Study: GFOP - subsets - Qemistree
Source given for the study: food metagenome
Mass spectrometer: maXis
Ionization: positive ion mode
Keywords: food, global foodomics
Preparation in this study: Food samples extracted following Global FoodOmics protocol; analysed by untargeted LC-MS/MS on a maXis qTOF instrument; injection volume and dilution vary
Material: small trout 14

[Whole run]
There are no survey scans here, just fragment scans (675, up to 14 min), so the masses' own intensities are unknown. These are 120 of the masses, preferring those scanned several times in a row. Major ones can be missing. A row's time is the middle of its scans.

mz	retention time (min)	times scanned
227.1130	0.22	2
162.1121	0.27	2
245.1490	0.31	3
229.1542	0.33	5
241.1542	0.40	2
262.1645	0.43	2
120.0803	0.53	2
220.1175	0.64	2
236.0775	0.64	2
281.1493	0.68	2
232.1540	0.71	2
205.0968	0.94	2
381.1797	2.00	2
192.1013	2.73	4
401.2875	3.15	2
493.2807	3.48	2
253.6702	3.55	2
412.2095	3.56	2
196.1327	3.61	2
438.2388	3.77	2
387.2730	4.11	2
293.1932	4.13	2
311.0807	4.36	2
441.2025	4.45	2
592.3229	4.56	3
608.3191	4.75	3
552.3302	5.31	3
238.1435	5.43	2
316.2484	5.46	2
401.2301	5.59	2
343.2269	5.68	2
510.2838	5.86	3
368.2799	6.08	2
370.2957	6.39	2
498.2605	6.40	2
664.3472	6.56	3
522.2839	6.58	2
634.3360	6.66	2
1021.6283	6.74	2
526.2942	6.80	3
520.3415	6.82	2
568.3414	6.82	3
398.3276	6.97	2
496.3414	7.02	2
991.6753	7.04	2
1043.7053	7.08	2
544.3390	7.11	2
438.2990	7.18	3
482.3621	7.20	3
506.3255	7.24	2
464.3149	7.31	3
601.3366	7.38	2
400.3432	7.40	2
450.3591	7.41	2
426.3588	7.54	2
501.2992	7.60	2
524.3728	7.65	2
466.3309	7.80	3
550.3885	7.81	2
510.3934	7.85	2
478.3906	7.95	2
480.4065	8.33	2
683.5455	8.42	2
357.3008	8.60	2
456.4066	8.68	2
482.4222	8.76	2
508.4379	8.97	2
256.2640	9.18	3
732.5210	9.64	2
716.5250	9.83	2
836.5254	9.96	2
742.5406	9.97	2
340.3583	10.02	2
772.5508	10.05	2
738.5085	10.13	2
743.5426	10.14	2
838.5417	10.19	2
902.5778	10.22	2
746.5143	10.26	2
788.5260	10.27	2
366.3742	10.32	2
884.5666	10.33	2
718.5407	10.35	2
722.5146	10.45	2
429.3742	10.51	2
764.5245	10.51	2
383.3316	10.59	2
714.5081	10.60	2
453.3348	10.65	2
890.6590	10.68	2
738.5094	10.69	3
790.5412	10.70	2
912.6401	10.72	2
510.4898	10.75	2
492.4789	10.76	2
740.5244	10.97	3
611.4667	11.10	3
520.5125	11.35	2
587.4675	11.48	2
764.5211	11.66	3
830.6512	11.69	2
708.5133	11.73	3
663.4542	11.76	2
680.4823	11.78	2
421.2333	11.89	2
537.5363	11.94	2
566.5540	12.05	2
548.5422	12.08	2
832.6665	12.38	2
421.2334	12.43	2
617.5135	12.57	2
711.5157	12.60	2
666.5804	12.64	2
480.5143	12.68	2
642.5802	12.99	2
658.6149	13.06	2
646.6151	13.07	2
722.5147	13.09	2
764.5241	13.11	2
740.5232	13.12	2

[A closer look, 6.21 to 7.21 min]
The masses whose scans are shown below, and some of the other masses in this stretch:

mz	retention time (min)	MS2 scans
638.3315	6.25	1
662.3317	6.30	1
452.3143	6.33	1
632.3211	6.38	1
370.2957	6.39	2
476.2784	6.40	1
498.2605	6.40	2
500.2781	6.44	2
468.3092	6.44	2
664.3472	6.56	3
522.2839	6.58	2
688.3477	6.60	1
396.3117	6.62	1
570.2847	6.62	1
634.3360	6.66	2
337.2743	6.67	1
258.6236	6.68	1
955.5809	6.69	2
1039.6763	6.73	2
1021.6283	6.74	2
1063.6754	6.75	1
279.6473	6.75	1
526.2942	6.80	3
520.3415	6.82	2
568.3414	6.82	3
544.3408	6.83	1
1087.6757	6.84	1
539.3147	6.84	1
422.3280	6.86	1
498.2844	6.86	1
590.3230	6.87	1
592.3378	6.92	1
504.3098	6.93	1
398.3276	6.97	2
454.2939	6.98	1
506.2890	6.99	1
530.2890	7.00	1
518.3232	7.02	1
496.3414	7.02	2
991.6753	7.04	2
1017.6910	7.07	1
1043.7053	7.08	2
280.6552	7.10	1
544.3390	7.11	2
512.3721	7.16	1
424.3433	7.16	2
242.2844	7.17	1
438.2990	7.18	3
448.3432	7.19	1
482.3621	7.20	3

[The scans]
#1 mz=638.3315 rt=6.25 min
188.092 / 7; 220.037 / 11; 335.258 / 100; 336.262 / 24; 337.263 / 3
Ion formula C29H53NO12P+; adduct and structure open. Confidence 0.94.
Fragment ions:
- 188.092: C8H14NO4+
- 220.037: C7H11NO5P+
- 335.258: C21H35O3+

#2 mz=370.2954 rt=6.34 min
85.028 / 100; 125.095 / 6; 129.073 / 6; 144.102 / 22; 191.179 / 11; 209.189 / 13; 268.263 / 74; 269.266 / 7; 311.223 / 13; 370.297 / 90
CAR 14:1, C21H39NO4, [M+H]+; acylcarnitine by its class-specific fragments.
Fragment ions:
- 85.028: C4H5O2+
- 125.095: C8H13O+
- 144.102: C7H14NO2+
- 191.179: C14H23+
- 209.189: C14H25O+
- 268.263: C17H34NO+
- 311.223: C18H31O4+ (C3H9N lost)
- 370.297: precursor

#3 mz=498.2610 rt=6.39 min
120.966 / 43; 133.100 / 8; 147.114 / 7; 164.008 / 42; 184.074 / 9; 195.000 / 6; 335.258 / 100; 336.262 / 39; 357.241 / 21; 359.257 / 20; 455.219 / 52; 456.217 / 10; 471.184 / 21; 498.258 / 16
Ion formula C23H42NNaO7P+; adduct and structure open. Confidence 0.99. Class: Glycerophospholipids.
Fragment ions:
- 133.100: C10H13+
- 164.008: C2H8NNaO4P+
- 335.258: C21H35O3+
- 359.257: C21H36NaO3+
- 455.219: C21H37NaO7P+ (C2H5N lost)
- 498.258: precursor

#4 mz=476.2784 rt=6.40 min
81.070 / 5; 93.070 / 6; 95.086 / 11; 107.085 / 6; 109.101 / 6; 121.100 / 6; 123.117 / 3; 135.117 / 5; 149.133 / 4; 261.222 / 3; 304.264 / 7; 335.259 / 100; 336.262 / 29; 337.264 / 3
lysophosphatidylethanolamine; LPE 18:3; C23H42NO7P; [M+H]+.
Fragment ions:
- 81.070: C6H9+
- 93.070: C7H9+
- 95.086: C7H11+
- 107.085: C8H11+
- 109.101: C8H13+
- 121.100: C9H13+
- 135.117: C10H15+
- 149.133: C11H17+
- 304.264: C20H34NO+
- 335.259: C21H35O3+

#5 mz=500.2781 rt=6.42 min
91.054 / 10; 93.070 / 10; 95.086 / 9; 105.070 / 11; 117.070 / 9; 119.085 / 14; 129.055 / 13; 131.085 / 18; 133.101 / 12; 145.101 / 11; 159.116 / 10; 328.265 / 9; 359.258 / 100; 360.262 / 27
[M+H]+ of LPE 20:5, C25H42NO7P (rule-based lipid annotation).
Fragment ions:
- 91.054: C7H7+
- 93.070: C7H9+
- 95.086: C7H11+
- 105.070: C8H9+
- 117.070: C9H9+
- 119.085: C9H11+
- 129.055: C6H9O3+
- 131.085: C10H11+
- 133.101: C10H13+
- 145.101: C11H13+
- 159.116: C12H15+
- 328.265: C22H34NO+
- 359.258: C23H35O3+

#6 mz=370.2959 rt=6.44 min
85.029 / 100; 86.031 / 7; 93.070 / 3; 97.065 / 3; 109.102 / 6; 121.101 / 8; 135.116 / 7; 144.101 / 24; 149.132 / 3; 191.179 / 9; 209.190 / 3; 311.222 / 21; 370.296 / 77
[M+H]+ of CAR 14:1, C21H39NO4 (rule-based lipid annotation).
Fragment ions:
- 85.029: C4H5O2+
- 109.102: C8H13+
- 121.101: C9H13+
- 135.116: C10H15+
- 144.101: C7H14NO2+
- 191.179: C14H23+
- 311.222: C18H31O4+ (C3H9N lost)
- 370.296: precursor

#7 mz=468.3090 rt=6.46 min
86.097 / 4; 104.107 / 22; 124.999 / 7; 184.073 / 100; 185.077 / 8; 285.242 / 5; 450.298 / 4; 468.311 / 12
lysophosphatidylcholine; LPC 14:0; C22H46NO7P; [M+H]+.
Fragment ions:
- 86.097: C5H12N+
- 104.107: C5H14NO+
- 124.999: C2H6O4P+
- 285.242: C17H33O3+
- 468.311: precursor

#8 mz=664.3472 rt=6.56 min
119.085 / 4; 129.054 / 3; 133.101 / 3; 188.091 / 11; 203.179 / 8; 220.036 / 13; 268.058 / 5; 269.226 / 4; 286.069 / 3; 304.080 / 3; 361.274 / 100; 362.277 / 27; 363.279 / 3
C31H55NO12P+; most likely C31H54NO12P as [M+H]+. No structure assigned. Confidence 0.87.
Fragment ions:
- 119.085: C9H11+
- 188.091: C8H14NO4+
- 203.179: C15H23+
- 220.036: C7H11NO5P+
- 361.274: C23H37O3+
Ranked candidates for C31H54NO12P [M+H]+:
- CCCCCC=CCC=CCC=CCC=CCCCC(=O)OC(CO)COP(=O)(O)OCCNCC1(O)OCC(O)C(O)C1O (in silico) (0.15)
- CCCCCC=CCC=CCC=CCC=CCCCC(=O)OCC(O)COP(=O)(O)OCCNCC1(O)OCC(O)C(O)C1O (in silico) (0.06)
- other (0.79)

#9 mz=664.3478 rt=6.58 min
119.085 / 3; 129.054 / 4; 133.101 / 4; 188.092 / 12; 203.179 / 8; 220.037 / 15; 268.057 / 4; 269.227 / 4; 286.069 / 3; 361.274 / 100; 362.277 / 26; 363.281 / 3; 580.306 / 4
C31H55NO12P+; most likely C31H54NO12P as [M+H]+. No structure assigned. Confidence 0.87.
Fragment ions:
- 129.054: C6H9O3+
- 188.092: C8H14NO4+
- 203.179: C15H23+
- 220.037: C7H11NO5P+
- 268.057: C8H15NO7P+
- 269.227: C20H29+
- 361.274: C23H37O3+
Ranked candidates for C31H54NO12P [M+H]+:
- CCCCCC=CCC=CCC=CCC=CCCCC(=O)OC(CO)COP(=O)(O)OCCNCC1(O)OCC(O)C(O)C1O (in silico) (0.15)
- CCCCCC=CCC=CCC=CCC=CCCCC(=O)OCC(O)COP(=O)(O)OCCNCC1(O)OCC(O)C(O)C1O (in silico) (0.06)
- other (0.79)

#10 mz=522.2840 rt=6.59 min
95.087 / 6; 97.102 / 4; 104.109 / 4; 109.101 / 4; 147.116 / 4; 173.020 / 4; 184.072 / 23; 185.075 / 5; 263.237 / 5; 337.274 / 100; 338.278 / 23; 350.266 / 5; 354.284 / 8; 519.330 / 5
Tentatively the lipid LPS 18:2 (C24H44NO9P, [M+H]+). Confidence 0.56.
Fragment ions:
- 95.087: C7H11+
- 147.116: C11H15+
- 263.237: C18H31O+
- 337.274: C21H37O3+
- 350.266: C21H36NO3+

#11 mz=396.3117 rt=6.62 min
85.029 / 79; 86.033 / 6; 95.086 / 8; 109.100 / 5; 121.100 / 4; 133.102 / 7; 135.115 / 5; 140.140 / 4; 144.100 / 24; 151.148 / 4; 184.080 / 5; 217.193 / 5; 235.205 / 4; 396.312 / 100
C23H42NO4+; most likely C23H42NO4 as [M]+. No structure assigned. Confidence 0.93.
Fragment ions:
- 85.029: C4H5O2+
- 95.086: C7H11+
- 109.100: C8H13+
- 121.100: C9H13+
- 133.102: C10H13+
- 151.148: C11H19+
- 235.205: C16H27O+
- 396.312: precursor

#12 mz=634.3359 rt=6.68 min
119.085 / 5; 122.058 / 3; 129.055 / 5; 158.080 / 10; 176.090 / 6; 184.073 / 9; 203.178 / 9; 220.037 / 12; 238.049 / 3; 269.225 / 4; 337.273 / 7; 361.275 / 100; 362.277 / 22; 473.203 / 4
Ion formula probably C30H53NO11P+. Confidence 0.54.
Fragment ions:
- 119.085: C9H11+
- 129.055: C6H9O3+
- 158.080: C7H12NO3+
- 203.178: C15H23+
- 337.273: C21H37O3+
- 361.275: C23H37O3+

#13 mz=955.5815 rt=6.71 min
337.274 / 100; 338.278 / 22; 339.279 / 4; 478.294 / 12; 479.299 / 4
Ion formula probably C46H89N2O14P2+. Confidence 0.87. Class: Glycerophospholipids.

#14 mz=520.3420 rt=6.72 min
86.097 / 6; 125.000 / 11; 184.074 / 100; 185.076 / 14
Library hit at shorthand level: LPC 18:2 | C26H50NO7P | [M+H]+. Belongs to lysophosphatidylcholine.
Fragment ions:
- 86.097: C5H12N+
- 125.000: C2H6O4P+

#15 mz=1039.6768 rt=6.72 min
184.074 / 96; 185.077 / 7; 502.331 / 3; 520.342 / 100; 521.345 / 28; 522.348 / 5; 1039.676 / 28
Comes out with scan 14, and the two masses fit one molecule, C26H50NO7P, as [M+H]+ there and [2M+H]+ here. So this ion is probably C52H101N2O14P2+.

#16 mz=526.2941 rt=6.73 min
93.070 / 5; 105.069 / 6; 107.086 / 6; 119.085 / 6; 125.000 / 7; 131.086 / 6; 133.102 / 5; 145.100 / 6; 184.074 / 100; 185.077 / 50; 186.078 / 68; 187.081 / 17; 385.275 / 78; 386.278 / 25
Ion formula C27H45NO7P+; adduct and structure open. Confidence 1.00.
Fragment ions:
- 93.070: C7H9+
- 105.069: C8H9+
- 107.086: C8H11+
- 119.085: C9H11+
- 125.000: C2H6O4P+
- 131.086: C10H11+
- 133.102: C10H13+
- 145.100: C11H13+
- 385.275: C25H37O3+

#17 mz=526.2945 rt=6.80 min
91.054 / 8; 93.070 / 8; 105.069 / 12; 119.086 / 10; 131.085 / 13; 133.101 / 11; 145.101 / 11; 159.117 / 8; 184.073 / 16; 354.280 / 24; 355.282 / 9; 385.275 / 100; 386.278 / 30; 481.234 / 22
Ion formula C27H45NO7P+; adduct and structure open. Confidence 0.98. Class: Glycerophospholipids.
Fragment ions:
- 91.054: C7H7+
- 93.070: C7H9+
- 105.069: C8H9+
- 119.086: C9H11+
- 131.085: C10H11+
- 133.101: C10H13+
- 145.101: C11H13+
- 159.117: C12H15+
- 354.280: C24H36NO+
- 385.275: C25H37O3+
- 481.234: C25H38O7P+ (C2H7N lost)

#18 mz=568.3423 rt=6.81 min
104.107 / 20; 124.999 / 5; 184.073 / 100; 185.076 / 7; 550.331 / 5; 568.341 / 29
Lipid: LPC 22:6 (C30H50NO7P, [M+H]+).
Fragment ions:
- 104.107: C5H14NO+
- 124.999: C2H6O4P+
- 550.331: C30H49NO6P+ (H2O lost)
- 568.341: precursor

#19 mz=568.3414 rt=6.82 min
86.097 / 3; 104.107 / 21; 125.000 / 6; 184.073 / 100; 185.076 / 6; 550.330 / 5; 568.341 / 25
Level 3: LPC 22:6 | C30H50NO7P | [M+H]+.
Fragment ions:
- 104.107: C5H14NO+
- 125.000: C2H6O4P+
- 550.330: C30H49NO6P+ (H2O lost)
- 568.341: precursor

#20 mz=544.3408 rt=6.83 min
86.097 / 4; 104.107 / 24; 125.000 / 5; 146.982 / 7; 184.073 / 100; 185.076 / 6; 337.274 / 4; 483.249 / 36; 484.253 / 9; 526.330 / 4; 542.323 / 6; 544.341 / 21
Tentatively the lipid LPC 20:4 (C28H50NO7P, [M+H]+). Confidence 0.55.
Fragment ions:
- 86.097: C5H12N+
- 104.107: C5H14NO+
- 125.000: C2H6O4P+
- 337.274: C21H37O3+
- 526.330: C28H49NO6P+ (H2O lost)
- 544.341: precursor

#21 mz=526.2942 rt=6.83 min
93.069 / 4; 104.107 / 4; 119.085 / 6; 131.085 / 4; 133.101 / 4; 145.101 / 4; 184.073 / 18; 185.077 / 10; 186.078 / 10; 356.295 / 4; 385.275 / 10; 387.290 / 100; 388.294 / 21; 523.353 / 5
Ion formula C27H45NO7P+; adduct and structure open. Confidence 0.92. Class: Glycerophospholipids.
Fragment ions:
- 104.107: C5H14NO+
- 119.085: C9H11+
- 133.101: C10H13+
- 145.101: C11H13+
- 385.275: C25H37O3+
- 387.290: C25H39O3+

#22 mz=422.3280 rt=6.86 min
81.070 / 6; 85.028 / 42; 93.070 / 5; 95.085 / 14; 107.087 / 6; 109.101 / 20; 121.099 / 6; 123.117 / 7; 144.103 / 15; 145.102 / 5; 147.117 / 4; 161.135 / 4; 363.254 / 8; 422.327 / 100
CAR 18:3, C25H43NO4, [M+H]+; acylcarnitine by its class-specific fragments.
Fragment ions:
- 81.070: C6H9+
- 85.028: C4H5O2+
- 93.070: C7H9+
- 95.085: C7H11+
- 109.101: C8H13+
- 123.117: C9H15+
- 144.103: C7H14NO2+
- 145.102: C11H13+
- 147.117: C11H15+
- 363.254: C22H35O4+ (C3H9N lost)
- 422.327: precursor

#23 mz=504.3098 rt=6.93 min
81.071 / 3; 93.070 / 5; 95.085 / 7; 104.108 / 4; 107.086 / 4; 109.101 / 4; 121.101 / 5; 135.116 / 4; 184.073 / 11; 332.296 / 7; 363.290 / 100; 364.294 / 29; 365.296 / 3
Ion formula C25H47NO7P+; adduct and structure open. Confidence 1.00. Class: Glycerophospholipids.
Fragment ions:
- 93.070: C7H9+
- 95.085: C7H11+
- 104.108: C5H14NO+
- 109.101: C8H13+
- 121.101: C9H13+
- 135.116: C10H15+
- 332.296: C22H38NO+
- 363.290: C23H39O3+

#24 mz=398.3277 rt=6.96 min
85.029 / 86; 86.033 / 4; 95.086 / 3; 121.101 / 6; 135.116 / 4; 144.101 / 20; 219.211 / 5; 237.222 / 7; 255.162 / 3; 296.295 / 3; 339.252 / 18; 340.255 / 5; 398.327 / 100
Lipid: CAR 16:1 (C23H43NO4, [M+H]+). The chain is known only by its carbons and double bonds.
Fragment ions:
- 85.029: C4H5O2+
- 121.101: C9H13+
- 135.116: C10H15+
- 144.101: C7H14NO2+
- 219.211: C16H27+
- 237.222: C16H29O+
- 339.252: C20H35O4+ (C3H9N lost)
- 398.327: precursor

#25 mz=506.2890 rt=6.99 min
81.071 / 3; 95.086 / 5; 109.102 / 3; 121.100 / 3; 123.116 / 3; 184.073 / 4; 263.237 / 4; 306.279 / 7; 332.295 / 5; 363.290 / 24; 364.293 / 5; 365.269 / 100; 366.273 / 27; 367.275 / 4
Ion formula C24H45NO8P+; adduct and structure open. Confidence 0.93. Class: Glycerophospholipids.
Fragment ions:
- 95.086: C7H11+
- 263.237: C18H31O+
- 306.279: C20H36NO+
- 332.295: C22H38NO+
- 363.290: C23H39O3+
- 365.269: C22H37O4+

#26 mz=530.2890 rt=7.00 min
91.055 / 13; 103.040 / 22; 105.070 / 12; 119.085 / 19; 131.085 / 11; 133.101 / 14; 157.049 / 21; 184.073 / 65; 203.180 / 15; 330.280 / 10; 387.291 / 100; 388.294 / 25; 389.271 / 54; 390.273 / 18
Ion formula C26H45NO8P+; adduct and structure open. Confidence 0.98. Class: Glycerophospholipids.
Fragment ions:
- 91.055: C7H7+
- 103.040: C4H7O3+
- 105.070: C8H9+
- 119.085: C9H11+
- 131.085: C10H11+
- 133.101: C10H13+
- 157.049: C7H9O4+
- 203.180: C15H23+
- 330.280: C22H36NO+
- 387.291: C25H39O3+
- 389.271: C24H37O4+

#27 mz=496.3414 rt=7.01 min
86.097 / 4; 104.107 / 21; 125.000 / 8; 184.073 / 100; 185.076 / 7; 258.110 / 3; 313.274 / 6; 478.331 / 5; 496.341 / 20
Fragments are those of a lysophosphatidylcholine. Mass fits LPC 16:0, C24H50NO7P, as [M+H]+.
Fragment ions:
- 86.097: C5H12N+
- 104.107: C5H14NO+
- 125.000: C2H6O4P+
- 313.274: C19H37O3+
- 478.331: C24H49NO6P+ (H2O lost)
- 496.341: precursor

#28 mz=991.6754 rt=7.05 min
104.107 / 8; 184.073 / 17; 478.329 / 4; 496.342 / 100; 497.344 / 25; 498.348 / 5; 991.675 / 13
Comes out with scan 27, and the two masses fit one molecule, C24H50NO7P, as [M+H]+ there and [2M+H]+ here. That would make the ion C48H101N2O14P2+.
Fragment ions:
- 104.107: C5H14NO+
- 991.675: precursor

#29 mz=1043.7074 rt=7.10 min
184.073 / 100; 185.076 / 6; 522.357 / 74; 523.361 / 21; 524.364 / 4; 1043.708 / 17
Ion formula C52H105N2O14P2+; adduct and structure open. Confidence 0.90. Class: Glycerophospholipids.

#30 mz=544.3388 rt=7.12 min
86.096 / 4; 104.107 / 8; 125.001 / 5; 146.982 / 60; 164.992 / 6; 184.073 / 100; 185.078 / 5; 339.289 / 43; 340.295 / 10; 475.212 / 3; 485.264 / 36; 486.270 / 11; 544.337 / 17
Ion formula C26H52NNaO7P+; adduct and structure open. Confidence 0.95. Class: Glycerophospholipids.
Fragment ions:
- 86.096: C5H12N+
- 104.107: C5H14NO+
- 146.982: C2H5NaO4P+
- 164.992: C2H7NaO5P+
- 339.289: C21H39O3+
- 485.264: C23H43NaO7P+ (C3H9N lost)
- 544.337: precursor

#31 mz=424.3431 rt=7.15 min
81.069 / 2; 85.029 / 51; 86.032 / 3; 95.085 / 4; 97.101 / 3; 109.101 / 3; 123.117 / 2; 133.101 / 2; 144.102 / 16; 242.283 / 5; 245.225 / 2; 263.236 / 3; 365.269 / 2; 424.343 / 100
Level 3: CAR 18:2 | C25H45NO4 | [M+H]+. The chain is known only by its carbons and double bonds.
Fragment ions:
- 81.069: C6H9+
- 85.029: C4H5O2+
- 95.085: C7H11+
- 97.101: C7H13+
- 109.101: C8H13+
- 123.117: C9H15+
- 133.101: C10H13+
- 144.102: C7H14NO2+
- 242.283: C16H36N+
- 245.225: C18H29+
- 263.236: C18H31O+
- 365.269: C22H37O4+ (C3H9N lost)
- 424.343: precursor

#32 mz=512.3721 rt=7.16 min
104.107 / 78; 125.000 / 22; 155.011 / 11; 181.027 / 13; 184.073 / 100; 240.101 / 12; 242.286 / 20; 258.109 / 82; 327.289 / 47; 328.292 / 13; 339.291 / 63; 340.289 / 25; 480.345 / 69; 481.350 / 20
C25H55NO7P+; most likely C25H54NO7P as [M+H]+. No structure assigned. Confidence 0.93. Class: Glycerophospholipids.
Fragment ions:
- 104.107: C5H14NO+
- 125.000: C2H6O4P+
- 242.286: C16H36N+
- 258.109: C8H21NO6P+
- 327.289: C20H39O3+
- 480.345: C24H51NO6P+ (CH4O lost)
Ranked candidates for C25H54NO7P [M+H]+:
- 1-O-(2-methoxyhexadecyl)-glycerol-3-phosphocholine, CCCCCCCCCCCCCCC(COCC(O)COP(=O)([O-])OCC[N+](C)(C)C)OC (0.23)
- CCCCCCCCCCCCCCCC(OC)OCC(O)COP(=O)([O-])OCC[N+](C)(C)C (in silico) (0.13)
- other (0.64)

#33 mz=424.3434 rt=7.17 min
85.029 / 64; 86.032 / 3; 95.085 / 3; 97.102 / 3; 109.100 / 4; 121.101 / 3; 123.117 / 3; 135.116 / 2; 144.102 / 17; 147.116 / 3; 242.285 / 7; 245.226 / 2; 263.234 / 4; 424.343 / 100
Level 3: CAR 18:2 | C25H45NO4 | [M+H]+. The chain is known only by its carbons and double bonds.
Fragment ions:
- 85.029: C4H5O2+
- 95.085: C7H11+
- 97.102: C7H13+
- 109.100: C8H13+
- 121.101: C9H13+
- 123.117: C9H15+
- 144.102: C7H14NO2+
- 147.116: C11H15+
- 242.285: C16H36N+
- 263.234: C18H31O+
- 424.343: precursor

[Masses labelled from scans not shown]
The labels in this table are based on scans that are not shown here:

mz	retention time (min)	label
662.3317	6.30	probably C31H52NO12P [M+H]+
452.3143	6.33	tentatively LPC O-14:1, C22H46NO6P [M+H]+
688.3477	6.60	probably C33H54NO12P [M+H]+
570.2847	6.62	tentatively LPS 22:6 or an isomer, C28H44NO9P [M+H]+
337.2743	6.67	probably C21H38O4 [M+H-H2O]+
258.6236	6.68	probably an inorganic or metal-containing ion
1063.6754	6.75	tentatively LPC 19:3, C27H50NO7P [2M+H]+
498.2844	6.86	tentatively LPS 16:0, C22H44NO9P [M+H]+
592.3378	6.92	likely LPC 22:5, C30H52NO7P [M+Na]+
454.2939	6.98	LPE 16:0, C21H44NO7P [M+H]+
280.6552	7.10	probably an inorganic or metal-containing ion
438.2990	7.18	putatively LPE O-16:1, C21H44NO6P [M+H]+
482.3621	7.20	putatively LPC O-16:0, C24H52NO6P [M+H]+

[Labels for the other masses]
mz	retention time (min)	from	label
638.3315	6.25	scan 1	C29H53NO12P+
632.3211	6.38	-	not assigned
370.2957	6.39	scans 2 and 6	CAR 14:1, C21H39NO4 [M+H]+
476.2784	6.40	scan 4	LPE 18:3, C23H42NO7P [M+H]+
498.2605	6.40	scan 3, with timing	probably [M+Na]+ of the molecule that gives 476.2784 (LPE 18:3)
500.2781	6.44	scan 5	LPE 20:5, C25H42NO7P [M+H]+
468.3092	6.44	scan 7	LPC 14:0, C22H46NO7P [M+H]+
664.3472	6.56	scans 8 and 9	probably C31H54NO12P [M+H]+
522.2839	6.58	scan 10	tentatively LPS 18:2, C24H44NO9P [M+H]+
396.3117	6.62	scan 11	probably C23H42NO4 [M]+
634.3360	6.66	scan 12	tentatively C30H53NO11P+
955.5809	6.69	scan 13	tentatively C46H89N2O14P2+
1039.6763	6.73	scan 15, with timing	probably [2M+H]+ of the molecule that gives 520.3415 (putatively LPC 18:2)
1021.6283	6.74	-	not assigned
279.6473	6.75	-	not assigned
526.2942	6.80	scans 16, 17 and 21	C27H45NO7P+
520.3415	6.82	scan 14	putatively LPC 18:2, C26H50NO7P [M+H]+
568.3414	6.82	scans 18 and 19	LPC 22:6, C30H50NO7P [M+H]+
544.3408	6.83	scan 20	tentatively LPC 20:4, C28H50NO7P [M+H]+
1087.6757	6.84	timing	probably [2M+H]+ of the molecule that gives 544.3408 (tentatively LPC 20:4)
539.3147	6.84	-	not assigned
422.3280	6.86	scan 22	CAR 18:3, C25H43NO4 [M+H]+
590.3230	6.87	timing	probably [M+Na]+ of the molecule that gives 568.3414 (LPC 22:6)
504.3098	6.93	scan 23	C25H47NO7P+
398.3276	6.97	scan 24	CAR 16:1, C23H43NO4 [M+H]+
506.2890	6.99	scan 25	C24H45NO8P+
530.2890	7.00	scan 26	C26H45NO8P+
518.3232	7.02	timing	probably [M+Na]+ of the molecule that gives 496.3414 (LPC 16:0)
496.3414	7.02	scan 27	LPC 16:0, C24H50NO7P [M+H]+
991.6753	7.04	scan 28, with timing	probably [2M+H]+ of the molecule that gives 496.3414 (LPC 16:0)
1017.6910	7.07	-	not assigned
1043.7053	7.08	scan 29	C52H105N2O14P2+
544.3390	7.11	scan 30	C26H52NNaO7P+
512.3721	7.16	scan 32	probably C25H54NO7P [M+H]+
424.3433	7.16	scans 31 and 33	CAR 18:2, C25H45NO4 [M+H]+
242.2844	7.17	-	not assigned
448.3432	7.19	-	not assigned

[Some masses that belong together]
- At 6.40 min, 2 masses probably come from one molecule, LPE 18:3 (C23H42NO7P): 476.2784 [M+H]+ and 498.2605 [M+Na]+.
- At 6.82 min, 2 masses probably come from one molecule, putatively LPC 18:2 (C26H50NO7P): 520.3415 [M+H]+ and 1039.6763 [2M+H]+.
- At 6.82 min, 2 masses probably come from one molecule, LPC 22:6 (C30H50NO7P): 568.3414 [M+H]+ and 590.3230 [M+Na]+.
- At 6.83 min, 2 masses probably come from one molecule, tentatively LPC 20:4 (C28H50NO7P): 544.3408 [M+H]+ and 1087.6757 [2M+H]+.
- At 7.02 min, 3 masses probably come from one molecule, LPC 16:0 (C24H50NO7P): 496.3414 [M+H]+, 518.3232 [M+Na]+ and 991.6753 [2M+H]+.